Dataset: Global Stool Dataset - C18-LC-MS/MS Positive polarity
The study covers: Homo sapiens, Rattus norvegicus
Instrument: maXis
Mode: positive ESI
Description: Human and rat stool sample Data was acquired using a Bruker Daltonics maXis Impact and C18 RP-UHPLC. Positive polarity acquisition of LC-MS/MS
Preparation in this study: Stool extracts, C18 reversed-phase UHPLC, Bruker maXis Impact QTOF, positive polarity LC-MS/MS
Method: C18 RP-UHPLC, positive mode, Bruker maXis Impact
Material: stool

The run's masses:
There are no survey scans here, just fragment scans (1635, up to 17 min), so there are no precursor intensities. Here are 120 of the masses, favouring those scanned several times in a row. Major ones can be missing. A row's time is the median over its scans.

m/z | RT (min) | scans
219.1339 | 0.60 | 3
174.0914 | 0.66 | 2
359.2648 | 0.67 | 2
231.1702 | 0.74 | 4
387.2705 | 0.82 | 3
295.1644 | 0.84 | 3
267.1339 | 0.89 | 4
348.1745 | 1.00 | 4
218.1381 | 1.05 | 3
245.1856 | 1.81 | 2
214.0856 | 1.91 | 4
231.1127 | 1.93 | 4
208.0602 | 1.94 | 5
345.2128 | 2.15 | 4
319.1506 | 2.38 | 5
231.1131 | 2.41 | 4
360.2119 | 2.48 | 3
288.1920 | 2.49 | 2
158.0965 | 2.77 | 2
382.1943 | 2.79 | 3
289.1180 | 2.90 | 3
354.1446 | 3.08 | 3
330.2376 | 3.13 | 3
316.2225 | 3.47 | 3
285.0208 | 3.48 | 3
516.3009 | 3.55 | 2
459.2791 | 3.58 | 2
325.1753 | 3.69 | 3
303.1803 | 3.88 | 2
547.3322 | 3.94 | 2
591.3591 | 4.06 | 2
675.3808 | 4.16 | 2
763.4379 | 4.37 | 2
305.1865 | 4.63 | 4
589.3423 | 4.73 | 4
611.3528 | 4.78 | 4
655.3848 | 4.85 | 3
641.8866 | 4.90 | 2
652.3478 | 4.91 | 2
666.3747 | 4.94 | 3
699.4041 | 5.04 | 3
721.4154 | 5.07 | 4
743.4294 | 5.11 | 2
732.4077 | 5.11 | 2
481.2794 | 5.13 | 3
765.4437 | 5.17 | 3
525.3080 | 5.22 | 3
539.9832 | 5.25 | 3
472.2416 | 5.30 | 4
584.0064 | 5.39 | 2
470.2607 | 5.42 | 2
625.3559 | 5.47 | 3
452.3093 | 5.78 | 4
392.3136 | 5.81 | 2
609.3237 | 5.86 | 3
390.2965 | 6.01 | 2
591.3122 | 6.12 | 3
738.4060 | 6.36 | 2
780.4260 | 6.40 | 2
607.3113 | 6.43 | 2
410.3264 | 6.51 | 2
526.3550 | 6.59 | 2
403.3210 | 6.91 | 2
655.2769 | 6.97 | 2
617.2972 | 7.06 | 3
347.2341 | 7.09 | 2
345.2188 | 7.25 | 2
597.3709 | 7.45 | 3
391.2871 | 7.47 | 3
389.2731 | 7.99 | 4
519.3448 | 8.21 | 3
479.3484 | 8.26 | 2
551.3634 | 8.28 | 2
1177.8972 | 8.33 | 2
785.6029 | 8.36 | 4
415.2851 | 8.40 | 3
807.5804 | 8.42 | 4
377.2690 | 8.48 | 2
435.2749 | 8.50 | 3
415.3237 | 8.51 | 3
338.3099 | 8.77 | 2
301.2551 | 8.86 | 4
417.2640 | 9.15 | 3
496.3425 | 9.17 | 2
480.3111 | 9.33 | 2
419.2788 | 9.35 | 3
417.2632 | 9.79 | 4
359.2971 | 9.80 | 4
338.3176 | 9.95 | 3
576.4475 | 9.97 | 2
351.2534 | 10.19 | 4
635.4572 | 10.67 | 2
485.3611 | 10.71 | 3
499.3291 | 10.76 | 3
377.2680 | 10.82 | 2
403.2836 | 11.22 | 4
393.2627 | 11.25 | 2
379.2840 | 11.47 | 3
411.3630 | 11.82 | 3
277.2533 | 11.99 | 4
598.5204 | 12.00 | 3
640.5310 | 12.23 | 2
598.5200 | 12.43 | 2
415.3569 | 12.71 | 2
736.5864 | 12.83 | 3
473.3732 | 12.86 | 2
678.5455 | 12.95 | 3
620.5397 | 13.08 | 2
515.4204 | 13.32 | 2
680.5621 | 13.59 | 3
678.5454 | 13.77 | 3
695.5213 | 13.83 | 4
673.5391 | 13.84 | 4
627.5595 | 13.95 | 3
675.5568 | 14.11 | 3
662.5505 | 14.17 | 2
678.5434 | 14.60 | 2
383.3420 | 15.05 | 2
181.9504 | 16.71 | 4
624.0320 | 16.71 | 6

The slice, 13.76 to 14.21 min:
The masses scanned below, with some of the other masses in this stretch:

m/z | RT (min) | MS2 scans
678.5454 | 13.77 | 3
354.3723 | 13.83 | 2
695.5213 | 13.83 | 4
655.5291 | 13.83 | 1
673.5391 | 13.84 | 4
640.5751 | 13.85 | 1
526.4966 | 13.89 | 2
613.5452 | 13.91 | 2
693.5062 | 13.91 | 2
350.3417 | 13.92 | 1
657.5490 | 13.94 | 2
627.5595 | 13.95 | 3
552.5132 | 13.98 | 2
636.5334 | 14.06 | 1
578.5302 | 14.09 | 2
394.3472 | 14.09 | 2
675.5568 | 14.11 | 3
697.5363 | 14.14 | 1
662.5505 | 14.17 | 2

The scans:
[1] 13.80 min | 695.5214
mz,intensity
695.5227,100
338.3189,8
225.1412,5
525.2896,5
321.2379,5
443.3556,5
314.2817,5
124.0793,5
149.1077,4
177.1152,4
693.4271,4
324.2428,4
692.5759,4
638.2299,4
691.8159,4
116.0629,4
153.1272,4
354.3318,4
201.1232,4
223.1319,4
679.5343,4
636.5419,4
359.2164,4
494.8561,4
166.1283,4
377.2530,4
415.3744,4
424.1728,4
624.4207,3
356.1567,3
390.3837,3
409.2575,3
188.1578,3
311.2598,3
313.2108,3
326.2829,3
The ion is C42H72NaO6+. This ion alone may not settle the call.

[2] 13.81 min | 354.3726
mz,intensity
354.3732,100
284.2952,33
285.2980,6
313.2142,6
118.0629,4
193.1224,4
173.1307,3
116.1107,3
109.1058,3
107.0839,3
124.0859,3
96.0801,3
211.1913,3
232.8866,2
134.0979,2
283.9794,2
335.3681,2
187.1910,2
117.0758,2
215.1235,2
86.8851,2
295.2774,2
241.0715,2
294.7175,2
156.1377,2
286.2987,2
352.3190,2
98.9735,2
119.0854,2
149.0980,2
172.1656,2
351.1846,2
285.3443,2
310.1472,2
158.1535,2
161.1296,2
Ion formula probably C23H48NO+.
Peak formulas, by exact mass:
354.3732: precursor
284.2952: C18H38NO+
158.1535: C9H20NO+
156.1377: C9H18NO+
96.0801: C6H10N+

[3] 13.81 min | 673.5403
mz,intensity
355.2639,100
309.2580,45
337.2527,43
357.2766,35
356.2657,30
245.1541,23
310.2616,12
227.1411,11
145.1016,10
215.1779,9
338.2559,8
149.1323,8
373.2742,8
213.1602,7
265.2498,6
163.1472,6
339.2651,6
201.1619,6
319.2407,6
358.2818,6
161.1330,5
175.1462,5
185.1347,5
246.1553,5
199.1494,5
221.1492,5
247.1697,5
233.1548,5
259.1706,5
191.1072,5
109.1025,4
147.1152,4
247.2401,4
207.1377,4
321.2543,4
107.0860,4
C42H73O6+; most likely C42H72O6 as [M+H]+. No structure assigned.
Ranked candidates for C42H72O6 [M+H]+:
CCCCCCC(O)CCCCCCCCCCC(=O)OC1CCC2(C)C(CCC3C2CC(=O)C2(C)C(C(C)CCC(=O)O)CCC32)C1 (in silico) 0.09
CCCCCCCCC=CCCCCCCCC(=O)OC1CCC2(C)C(C1)CC(O)C1C2CC(O)C2(C)C(C(C)CCC(=O)O)CCC12 0.07
not listed 0.84
Peak formulas, by exact mass:
373.2742: C24H37O3+
357.2766: C24H37O2+
355.2639: C24H35O2+
337.2527: C24H33O+
319.2407: C24H31+
309.2580: C23H33+
259.1706: C17H23O2+
247.1697: C16H23O2+
245.1541: C16H21O2+
233.1548: C15H21O2+
215.1779: C16H23+
207.1377: C13H19O2+
199.1494: C15H19+
191.1072: C12H15O2+
185.1347: C14H17+
163.1472: C12H19+
161.1330: C12H17+
149.1323: C11H17+
145.1016: C11H13+
109.1025: C8H13+

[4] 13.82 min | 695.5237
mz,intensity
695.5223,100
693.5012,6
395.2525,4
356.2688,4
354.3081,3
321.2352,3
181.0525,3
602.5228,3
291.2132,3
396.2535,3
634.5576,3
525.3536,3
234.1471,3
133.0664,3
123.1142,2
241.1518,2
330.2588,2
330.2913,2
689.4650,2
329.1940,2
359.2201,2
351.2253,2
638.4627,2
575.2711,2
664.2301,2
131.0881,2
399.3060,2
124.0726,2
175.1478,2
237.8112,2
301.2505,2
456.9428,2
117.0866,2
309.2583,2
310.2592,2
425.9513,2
Elutes with scan 3, and the two masses fit one molecule, C42H72O6, as [M+H]+ there and [M+Na]+ here. The ion is then C42H72NaO6+.

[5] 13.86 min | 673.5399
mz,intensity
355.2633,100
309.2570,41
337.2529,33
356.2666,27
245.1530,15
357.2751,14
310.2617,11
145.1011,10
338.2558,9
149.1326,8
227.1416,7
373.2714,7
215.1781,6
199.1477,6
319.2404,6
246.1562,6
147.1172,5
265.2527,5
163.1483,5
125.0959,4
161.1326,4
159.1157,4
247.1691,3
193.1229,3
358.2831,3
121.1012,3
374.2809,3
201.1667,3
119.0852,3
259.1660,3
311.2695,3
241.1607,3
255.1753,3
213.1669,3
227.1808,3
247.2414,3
C42H73O6+; most likely C42H72O6 as [M+H]+. No structure assigned. Class: Steroids and steroid derivatives.
Ranked candidates for C42H72O6 [M+H]+:
CCCCCCC(O)CCCCCCCCCCC(=O)OC1CCC2(C)C(CCC3C2CC(=O)C2(C)C(C(C)CCC(=O)O)CCC32)C1 (in silico) 0.09
CCCCCCCCC=CCCCCCCCC(=O)OC1CCC2(C)C(C1)CC(O)C1C2CC(O)C2(C)C(C(C)CCC(=O)O)CCC12 0.07
not listed 0.84
Peak formulas, by exact mass:
373.2714: C24H37O3+
355.2633: C24H35O2+
337.2529: C24H33O+
319.2404: C24H31+
309.2570: C23H33+
265.2527: C18H33O+
245.1530: C16H21O2+
227.1416: C16H19O+
215.1781: C16H23+
199.1477: C15H19+
163.1483: C12H19+
161.1326: C12H17+
149.1326: C11H17+
147.1172: C11H15+
145.1011: C11H13+
125.0959: C8H13O+

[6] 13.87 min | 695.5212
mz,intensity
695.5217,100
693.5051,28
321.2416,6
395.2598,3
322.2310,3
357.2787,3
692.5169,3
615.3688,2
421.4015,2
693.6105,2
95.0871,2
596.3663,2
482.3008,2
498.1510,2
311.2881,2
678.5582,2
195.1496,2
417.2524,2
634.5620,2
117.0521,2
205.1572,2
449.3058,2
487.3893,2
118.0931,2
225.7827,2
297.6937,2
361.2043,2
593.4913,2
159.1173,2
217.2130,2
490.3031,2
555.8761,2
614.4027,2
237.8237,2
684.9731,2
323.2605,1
Elutes with scan 3, and together they fit one molecule, C42H72O6, as [M+H]+ there and [M+Na]+ here. That would make the ion C42H72NaO6+.

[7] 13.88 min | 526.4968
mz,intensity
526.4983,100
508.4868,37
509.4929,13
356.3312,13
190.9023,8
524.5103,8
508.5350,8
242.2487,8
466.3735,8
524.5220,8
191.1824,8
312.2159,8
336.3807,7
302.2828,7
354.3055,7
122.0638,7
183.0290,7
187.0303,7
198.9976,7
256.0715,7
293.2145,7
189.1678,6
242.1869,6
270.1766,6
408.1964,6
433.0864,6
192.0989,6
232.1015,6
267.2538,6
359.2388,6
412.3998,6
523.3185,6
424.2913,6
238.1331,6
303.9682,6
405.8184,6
Precursor loses H2O to 508.4868. Formula candidates: C36H64NO+ 0.42; C31H64N3O3+ 0.16. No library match.

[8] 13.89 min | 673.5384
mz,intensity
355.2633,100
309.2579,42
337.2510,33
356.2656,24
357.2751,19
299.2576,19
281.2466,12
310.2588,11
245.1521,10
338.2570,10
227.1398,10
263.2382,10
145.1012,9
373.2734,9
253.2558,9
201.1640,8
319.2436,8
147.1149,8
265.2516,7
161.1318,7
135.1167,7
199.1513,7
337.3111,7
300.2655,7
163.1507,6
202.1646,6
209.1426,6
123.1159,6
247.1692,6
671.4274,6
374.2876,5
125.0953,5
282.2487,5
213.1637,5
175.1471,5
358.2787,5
C42H73O6+; most likely C42H72O6 as [M+H]+. No structure assigned.
Ranked candidates for C42H72O6 [M+H]+:
CCCCCCC(O)CCCCCCCCCCC(=O)OC1CCC2(C)C(CCC3C2CC(=O)C2(C)C(C(C)CCC(=O)O)CCC32)C1 (in silico) 0.09
CCCCCCCCC=CCCCCCCCC(=O)OC1CCC2(C)C(C1)CC(O)C1C2CC(O)C2(C)C(C(C)CCC(=O)O)CCC12 0.07
not listed 0.84
Peak formulas, by exact mass:
373.2734: C24H37O3+
355.2633: C24H35O2+
337.3111: C22H41O2+
337.2510: C24H33O+
319.2436: C24H31+
309.2579: C23H33+
299.2576: C18H35O3+
281.2466: C18H33O2+
265.2516: C18H33O+
263.2382: C18H31O+
253.2558: C17H33O+
247.1692: C16H23O2+
245.1521: C16H21O2+
213.1637: C16H21+
201.1640: C15H21+
199.1513: C15H19+
175.1471: C13H19+
161.1318: C12H17+
145.1012: C11H13+
135.1167: C10H15+
125.0953: C8H13O+
123.1159: C9H15+

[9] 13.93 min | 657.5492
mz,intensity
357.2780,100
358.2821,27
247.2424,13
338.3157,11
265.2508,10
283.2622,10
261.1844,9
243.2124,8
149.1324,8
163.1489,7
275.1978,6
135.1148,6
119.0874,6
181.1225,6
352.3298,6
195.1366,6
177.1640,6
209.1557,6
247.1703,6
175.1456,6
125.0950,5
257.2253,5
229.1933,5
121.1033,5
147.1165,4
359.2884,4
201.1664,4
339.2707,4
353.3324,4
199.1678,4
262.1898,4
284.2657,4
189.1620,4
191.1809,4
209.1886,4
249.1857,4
C42H73O5+; most likely C42H72O5 as [M+H]+. No structure assigned.
Peak formulas, by exact mass:
357.2780: C24H37O2+
339.2707: C24H35O+
283.2622: C18H35O2+
265.2508: C18H33O+
261.1844: C17H25O2+
257.2253: C19H29+
247.2424: C18H31+
247.1703: C16H23O2+
243.2124: C18H27+
209.1557: C13H21O2+
201.1664: C15H21+
199.1678: C12H23O2+
195.1366: C12H19O2+
181.1225: C11H17O2+
177.1640: C13H21+
163.1489: C12H19+
149.1324: C11H17+
147.1165: C11H15+
125.0950: C8H13O+
121.1033: C9H13+
119.0874: C9H11+

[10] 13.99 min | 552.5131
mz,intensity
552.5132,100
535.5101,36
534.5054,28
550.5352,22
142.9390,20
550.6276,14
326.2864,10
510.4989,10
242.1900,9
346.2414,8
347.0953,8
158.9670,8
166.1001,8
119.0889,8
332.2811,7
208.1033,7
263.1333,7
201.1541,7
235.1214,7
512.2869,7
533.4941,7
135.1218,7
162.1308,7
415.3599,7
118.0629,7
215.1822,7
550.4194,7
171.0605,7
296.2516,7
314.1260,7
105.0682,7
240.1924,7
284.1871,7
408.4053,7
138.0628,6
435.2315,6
Precursor loses H2O to 534.5054, C2H2O to 510.4989. No formula scored well. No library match.

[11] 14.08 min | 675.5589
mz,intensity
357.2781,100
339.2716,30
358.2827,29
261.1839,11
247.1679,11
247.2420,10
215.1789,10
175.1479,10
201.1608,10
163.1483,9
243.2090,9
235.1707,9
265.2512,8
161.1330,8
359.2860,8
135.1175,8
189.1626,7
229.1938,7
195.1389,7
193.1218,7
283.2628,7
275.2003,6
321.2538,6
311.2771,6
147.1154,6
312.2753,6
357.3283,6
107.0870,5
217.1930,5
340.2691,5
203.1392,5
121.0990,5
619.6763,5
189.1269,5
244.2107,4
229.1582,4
C42H75O6+; most likely C42H74O6 as [M+H]+. No structure assigned.
Ranked candidates for C42H74O6 [M+H]+:
CCCCCCC(O)CCCCCCCCCCC(=O)OC1CCC2(C)C(CCC3C2CC(O)C2(C)C(C(C)CCC(=O)O)CCC32)C1 (in silico) 0.08
CCCCCCC(O)CCCCCCCCCCC(=O)OC1CCC2(C)C(C1)CC(O)C1C2CCC2(C)C(C(C)CCC(=O)O)CCC12 (in silico) 0.06
not listed 0.86
Peak formulas, by exact mass:
357.2781: C24H37O2+
339.2716: C24H35O+
311.2771: C23H35+
283.2628: C18H35O2+
275.2003: C18H27O2+
265.2512: C18H33O+
261.1839: C17H25O2+
247.2420: C18H31+
247.1679: C16H23O2+
243.2090: C18H27+
235.1707: C15H23O2+
229.1938: C17H25+
229.1582: C16H21O+
215.1789: C16H23+
195.1389: C12H19O2+
193.1218: C12H17O2+
189.1626: C14H21+
189.1269: C13H17O+
175.1479: C13H19+
163.1483: C12H19+
161.1330: C12H17+
135.1175: C10H15+
107.0870: C8H11+

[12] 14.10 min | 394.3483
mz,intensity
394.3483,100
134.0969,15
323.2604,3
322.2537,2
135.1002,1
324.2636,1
[M+H]+ of C28H43N, probably DODPA, CC(C)(C)CC(C)(C)c1ccc(Nc2ccc(C(C)(C)CC(C)(C)C)cc2)cc1.
Ranked candidates for C28H43N [M+H]+:
DODPA, CC(C)(C)CC(C)(C)c1ccc(Nc2ccc(C(C)(C)CC(C)(C)C)cc2)cc1 0.71
CCCCCC(C)(C)c1ccc(Nc2ccc(C(C)(C)CCCCC)cc2)cc1 0.12
CCC(C)(C)C(C)(C)c1ccc(Nc2ccc(C(C)(C)C(C)(C)CC)cc2)cc1 0.04
not listed 0.13
Peak formulas, by exact mass:
394.3483: precursor
322.2537: C23H32N+ (piece *C(C)(C)c1ccc(Nc2ccc(C(C)(C)CC(C)(C)C)cc2)cc1)
134.0969: C9H12N+

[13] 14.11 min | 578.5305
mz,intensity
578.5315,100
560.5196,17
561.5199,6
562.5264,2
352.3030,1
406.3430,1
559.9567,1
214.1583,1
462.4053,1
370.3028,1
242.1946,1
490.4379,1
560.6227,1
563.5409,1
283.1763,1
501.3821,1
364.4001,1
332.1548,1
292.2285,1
Likely inorganic or metal-containing ion.

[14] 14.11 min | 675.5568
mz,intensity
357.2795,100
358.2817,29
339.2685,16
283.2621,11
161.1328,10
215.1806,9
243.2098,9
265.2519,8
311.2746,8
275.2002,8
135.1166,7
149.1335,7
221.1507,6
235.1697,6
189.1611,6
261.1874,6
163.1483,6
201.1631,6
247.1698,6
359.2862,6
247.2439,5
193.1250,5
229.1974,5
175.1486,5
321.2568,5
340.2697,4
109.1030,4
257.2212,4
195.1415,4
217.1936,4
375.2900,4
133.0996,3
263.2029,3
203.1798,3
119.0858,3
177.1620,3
C42H75O6+; most likely C42H74O6 as [M+H]+. No structure assigned.
Ranked candidates for C42H74O6 [M+H]+:
CCCCCCC(O)CCCCCCCCCCC(=O)OC1CCC2(C)C(CCC3C2CC(O)C2(C)C(C(C)CCC(=O)O)CCC32)C1 (in silico) 0.08
CCCCCCC(O)CCCCCCCCCCC(=O)OC1CCC2(C)C(C1)CC(O)C1C2CCC2(C)C(C(C)CCC(=O)O)CCC12 (in silico) 0.06
not listed 0.86
Peak formulas, by exact mass:
357.2795: C24H37O2+
339.2685: C24H35O+
321.2568: C24H33+
311.2746: C23H35+
283.2621: C18H35O2+
275.2002: C18H27O2+
265.2519: C18H33O+
261.1874: C17H25O2+
247.2439: C18H31+
247.1698: C16H23O2+
243.2098: C18H27+
235.1697: C15H23O2+
229.1974: C17H25+
215.1806: C16H23+
201.1631: C15H21+
193.1250: C12H17O2+
175.1486: C13H19+
163.1483: C12H19+
161.1328: C12H17+
149.1335: C11H17+
135.1166: C10H15+
109.1030: C8H13+

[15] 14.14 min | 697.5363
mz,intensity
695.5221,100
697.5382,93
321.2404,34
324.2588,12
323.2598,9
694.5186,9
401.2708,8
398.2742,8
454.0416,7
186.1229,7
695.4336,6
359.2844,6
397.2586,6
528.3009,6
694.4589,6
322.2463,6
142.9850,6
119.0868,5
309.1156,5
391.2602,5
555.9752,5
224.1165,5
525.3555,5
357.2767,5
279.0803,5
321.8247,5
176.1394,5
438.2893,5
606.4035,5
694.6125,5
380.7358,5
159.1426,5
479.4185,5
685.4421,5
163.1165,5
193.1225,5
Comes out with scan 11, and together they fit one molecule, C42H74O6, as [M+H]+ there and [M+Na]+ here. The ion is then C42H74NaO6+.

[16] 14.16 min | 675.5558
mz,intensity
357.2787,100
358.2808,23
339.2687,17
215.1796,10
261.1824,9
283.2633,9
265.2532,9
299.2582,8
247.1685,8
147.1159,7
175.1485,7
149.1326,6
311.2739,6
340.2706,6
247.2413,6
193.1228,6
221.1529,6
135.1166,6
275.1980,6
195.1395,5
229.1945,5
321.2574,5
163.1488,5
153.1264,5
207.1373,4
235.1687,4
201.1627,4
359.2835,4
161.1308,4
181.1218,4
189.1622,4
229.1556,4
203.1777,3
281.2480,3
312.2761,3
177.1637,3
The ion is C42H75O6+. Class: Steroids and steroid derivatives.
Peak formulas, by exact mass:
357.2787: C24H37O2+
339.2687: C24H35O+
321.2574: C24H33+
311.2739: C23H35+
299.2582: C18H35O3+
283.2633: C18H35O2+
265.2532: C18H33O+
247.2413: C18H31+
247.1685: C16H23O2+
235.1687: C15H23O2+
229.1945: C17H25+
221.1529: C14H21O2+
215.1796: C16H23+
207.1373: C13H19O2+
201.1627: C15H21+
195.1395: C12H19O2+
193.1228: C12H17O2+
175.1485: C13H19+
163.1488: C12H19+
153.1264: C10H17O+
149.1326: C11H17+
147.1159: C11H15+
135.1166: C10H15+

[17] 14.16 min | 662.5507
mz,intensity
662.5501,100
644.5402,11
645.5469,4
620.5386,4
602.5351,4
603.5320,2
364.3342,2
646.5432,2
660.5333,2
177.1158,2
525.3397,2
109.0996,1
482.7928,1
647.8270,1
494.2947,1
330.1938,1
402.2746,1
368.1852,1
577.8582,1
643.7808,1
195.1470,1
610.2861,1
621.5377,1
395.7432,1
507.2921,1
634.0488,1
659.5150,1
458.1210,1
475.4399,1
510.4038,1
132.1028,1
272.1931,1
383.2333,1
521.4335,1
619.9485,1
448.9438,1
Precursor loses H2O to 644.5402, C2H2O to 620.5386. No formula scored well. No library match.

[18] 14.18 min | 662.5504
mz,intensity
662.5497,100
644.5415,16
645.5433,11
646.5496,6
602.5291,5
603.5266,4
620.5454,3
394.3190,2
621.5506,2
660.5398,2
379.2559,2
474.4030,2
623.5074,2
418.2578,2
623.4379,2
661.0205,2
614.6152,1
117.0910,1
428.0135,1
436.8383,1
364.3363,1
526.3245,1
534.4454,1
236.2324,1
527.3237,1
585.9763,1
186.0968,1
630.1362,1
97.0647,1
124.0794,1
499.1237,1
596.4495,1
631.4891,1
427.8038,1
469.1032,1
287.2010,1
Precursor loses H2O to 644.5415, C2H4O2 to 602.5291. Formula candidates: C39H72N3O5+ 0.12. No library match.

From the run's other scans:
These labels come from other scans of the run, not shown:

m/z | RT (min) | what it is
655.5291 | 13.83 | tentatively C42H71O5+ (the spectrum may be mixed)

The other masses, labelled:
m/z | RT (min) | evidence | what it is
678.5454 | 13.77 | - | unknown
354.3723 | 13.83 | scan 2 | tentatively C23H48NO+
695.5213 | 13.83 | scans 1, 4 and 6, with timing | probably [M+Na]+ of the molecule that gives 673.5391 (C42H72O6)
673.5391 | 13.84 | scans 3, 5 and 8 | probably C42H72O6 [M+H]+
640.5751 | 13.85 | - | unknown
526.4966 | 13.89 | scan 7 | unknown
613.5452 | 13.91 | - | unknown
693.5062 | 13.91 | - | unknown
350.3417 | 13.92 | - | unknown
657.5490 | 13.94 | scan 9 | probably C42H72O5 [M+H]+
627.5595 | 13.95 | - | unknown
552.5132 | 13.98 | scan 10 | unknown
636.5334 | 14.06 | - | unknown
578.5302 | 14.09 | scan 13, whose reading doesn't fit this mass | unknown
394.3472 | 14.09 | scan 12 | likely DODPA, C28H43N [M+H]+, usually a lab contaminant
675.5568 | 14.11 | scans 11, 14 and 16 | probably C42H74O6 [M+H]+
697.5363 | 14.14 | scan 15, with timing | probably [M+Na]+ of the molecule that gives 675.5568 (C42H74O6)
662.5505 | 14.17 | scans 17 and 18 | unknown

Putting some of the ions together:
- At 13.84 min, 2 masses probably come from one molecule, C42H72O6: 673.5391 [M+H]+ and 695.5213 [M+Na]+.
- At 14.11 min, 2 masses probably come from one molecule, C42H74O6: 675.5568 [M+H]+ and 697.5363 [M+Na]+.